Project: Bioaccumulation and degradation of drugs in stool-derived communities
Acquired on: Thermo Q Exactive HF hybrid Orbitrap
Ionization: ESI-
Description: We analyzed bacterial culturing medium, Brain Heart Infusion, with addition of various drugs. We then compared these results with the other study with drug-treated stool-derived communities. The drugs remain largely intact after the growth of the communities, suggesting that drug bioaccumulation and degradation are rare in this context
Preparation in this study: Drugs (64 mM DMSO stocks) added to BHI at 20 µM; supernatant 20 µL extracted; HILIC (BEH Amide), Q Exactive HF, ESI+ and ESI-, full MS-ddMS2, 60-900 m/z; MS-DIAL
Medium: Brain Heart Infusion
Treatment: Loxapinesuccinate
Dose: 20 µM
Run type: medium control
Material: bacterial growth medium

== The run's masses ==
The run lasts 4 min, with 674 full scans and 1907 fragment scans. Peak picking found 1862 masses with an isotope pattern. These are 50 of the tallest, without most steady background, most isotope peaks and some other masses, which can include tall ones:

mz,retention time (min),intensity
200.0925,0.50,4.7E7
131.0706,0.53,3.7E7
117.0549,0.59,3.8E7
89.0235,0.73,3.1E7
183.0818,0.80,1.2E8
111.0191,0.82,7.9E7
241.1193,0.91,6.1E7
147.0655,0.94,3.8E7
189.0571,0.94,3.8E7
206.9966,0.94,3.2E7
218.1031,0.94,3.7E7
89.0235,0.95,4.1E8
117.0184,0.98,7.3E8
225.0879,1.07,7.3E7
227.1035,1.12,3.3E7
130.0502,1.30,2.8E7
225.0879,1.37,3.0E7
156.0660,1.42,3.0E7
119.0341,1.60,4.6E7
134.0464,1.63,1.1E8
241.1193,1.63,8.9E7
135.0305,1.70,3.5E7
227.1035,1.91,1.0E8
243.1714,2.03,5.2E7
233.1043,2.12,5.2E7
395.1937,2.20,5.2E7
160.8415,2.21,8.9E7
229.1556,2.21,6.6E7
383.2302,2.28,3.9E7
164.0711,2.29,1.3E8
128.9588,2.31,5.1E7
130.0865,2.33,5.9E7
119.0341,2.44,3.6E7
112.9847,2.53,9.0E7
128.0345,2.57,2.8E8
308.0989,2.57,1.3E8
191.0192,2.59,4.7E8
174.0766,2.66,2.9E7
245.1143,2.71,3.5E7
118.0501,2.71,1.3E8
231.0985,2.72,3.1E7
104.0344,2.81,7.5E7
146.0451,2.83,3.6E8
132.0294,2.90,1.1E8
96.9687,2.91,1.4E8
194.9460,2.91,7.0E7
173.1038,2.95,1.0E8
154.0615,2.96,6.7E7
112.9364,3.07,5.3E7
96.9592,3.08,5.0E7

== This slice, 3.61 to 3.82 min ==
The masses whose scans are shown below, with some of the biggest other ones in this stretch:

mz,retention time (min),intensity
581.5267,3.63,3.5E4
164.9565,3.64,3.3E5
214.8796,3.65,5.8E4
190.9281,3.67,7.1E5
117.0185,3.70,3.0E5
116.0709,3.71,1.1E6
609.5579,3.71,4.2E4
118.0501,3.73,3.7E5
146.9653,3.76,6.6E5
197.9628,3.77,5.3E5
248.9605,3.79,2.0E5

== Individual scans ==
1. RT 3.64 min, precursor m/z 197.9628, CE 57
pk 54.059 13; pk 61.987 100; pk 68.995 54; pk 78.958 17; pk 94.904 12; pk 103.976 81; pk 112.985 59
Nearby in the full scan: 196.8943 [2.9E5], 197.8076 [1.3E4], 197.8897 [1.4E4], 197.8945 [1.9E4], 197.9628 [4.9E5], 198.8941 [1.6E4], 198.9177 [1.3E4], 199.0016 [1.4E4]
Probably not a sample metabolite as such: salt cluster ion, C2NO5F3Na-. Estimated probability 0.97.

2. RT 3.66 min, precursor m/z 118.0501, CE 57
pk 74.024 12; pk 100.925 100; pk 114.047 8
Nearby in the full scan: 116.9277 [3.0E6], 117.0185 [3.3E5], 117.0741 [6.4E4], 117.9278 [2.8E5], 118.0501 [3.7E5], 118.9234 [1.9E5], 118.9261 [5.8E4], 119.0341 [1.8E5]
Tentative composition C4H8NO3-. The spectrum may be mixed.

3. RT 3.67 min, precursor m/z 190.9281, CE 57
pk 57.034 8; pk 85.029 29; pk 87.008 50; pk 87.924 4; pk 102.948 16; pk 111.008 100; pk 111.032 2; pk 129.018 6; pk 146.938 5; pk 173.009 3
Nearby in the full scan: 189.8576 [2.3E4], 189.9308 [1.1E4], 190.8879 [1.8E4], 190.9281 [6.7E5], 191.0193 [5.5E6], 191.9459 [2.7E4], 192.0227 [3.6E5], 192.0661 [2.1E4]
Reads as inorganic or metal-containing ion. This scan alone may not settle the call. Estimated probability 0.78. The spectrum may be mixed.

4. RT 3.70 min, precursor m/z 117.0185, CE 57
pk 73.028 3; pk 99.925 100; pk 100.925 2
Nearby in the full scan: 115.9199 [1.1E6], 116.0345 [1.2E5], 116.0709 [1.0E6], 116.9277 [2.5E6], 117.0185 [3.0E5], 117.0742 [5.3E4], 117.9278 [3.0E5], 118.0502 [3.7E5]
Composition C4H5O4-; not identified further. The spectrum may be mixed.

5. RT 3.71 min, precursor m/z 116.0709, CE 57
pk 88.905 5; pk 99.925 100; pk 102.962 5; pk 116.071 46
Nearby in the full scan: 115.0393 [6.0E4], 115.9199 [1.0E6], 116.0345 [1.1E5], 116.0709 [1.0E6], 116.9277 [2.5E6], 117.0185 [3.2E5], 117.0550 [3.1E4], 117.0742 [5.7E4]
Tentative composition C5H10NO2-. The spectrum may be mixed.

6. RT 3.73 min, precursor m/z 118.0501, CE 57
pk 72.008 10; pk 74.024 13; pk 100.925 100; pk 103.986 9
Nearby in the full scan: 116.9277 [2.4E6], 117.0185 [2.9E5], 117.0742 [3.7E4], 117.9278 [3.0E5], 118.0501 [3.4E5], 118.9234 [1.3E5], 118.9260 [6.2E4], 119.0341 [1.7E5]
Composition C4H8NO3-; not identified further. The spectrum may be mixed.

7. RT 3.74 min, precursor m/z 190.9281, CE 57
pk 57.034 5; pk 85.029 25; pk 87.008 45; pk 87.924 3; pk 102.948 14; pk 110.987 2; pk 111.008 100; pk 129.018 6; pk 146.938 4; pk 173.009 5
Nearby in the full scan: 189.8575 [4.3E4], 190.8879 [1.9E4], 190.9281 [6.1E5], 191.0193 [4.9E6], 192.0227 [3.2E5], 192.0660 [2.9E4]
Reads as inorganic or metal-containing ion. This scan alone may not settle the call. Estimated probability 0.78. The spectrum may be mixed.

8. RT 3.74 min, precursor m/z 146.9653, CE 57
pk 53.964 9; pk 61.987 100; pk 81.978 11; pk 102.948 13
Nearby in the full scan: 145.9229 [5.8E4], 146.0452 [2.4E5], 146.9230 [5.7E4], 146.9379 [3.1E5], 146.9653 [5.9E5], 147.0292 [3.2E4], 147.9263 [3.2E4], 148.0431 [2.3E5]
Reads as inorganic or metal-containing ion. Estimated probability 0.65.

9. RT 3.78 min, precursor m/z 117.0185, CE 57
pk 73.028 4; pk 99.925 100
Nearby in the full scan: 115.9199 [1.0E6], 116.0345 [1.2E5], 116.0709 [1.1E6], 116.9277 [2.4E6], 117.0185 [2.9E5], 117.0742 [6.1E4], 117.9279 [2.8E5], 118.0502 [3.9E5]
Composition C4H5O4-; not identified further. The spectrum may be mixed.

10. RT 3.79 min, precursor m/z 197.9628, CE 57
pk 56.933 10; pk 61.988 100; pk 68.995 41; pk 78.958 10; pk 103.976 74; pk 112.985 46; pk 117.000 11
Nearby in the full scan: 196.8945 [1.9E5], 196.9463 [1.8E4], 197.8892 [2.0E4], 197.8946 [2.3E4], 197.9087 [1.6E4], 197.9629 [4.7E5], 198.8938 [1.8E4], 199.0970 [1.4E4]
Probably not a sample metabolite as such: salt cluster ion, C2NO5F3Na-. Estimated probability 0.97.

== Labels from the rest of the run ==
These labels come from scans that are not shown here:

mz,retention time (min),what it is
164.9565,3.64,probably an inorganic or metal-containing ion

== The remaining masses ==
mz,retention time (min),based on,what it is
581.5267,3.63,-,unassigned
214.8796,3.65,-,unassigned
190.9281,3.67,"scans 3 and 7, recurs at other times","probably an inorganic or metal-containing ion (perhaps background, or a peak's tail)"
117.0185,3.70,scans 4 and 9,probably C4H5O4- (the spectrum may be mixed)
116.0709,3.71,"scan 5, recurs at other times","tentatively C5H10NO2- (the spectrum may be mixed) (perhaps background, or a peak's tail)"
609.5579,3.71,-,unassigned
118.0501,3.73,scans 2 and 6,tentatively C4H8NO3- (the spectrum may be mixed)
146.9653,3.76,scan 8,probably an inorganic or metal-containing ion
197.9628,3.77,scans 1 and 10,probably a salt cluster ion
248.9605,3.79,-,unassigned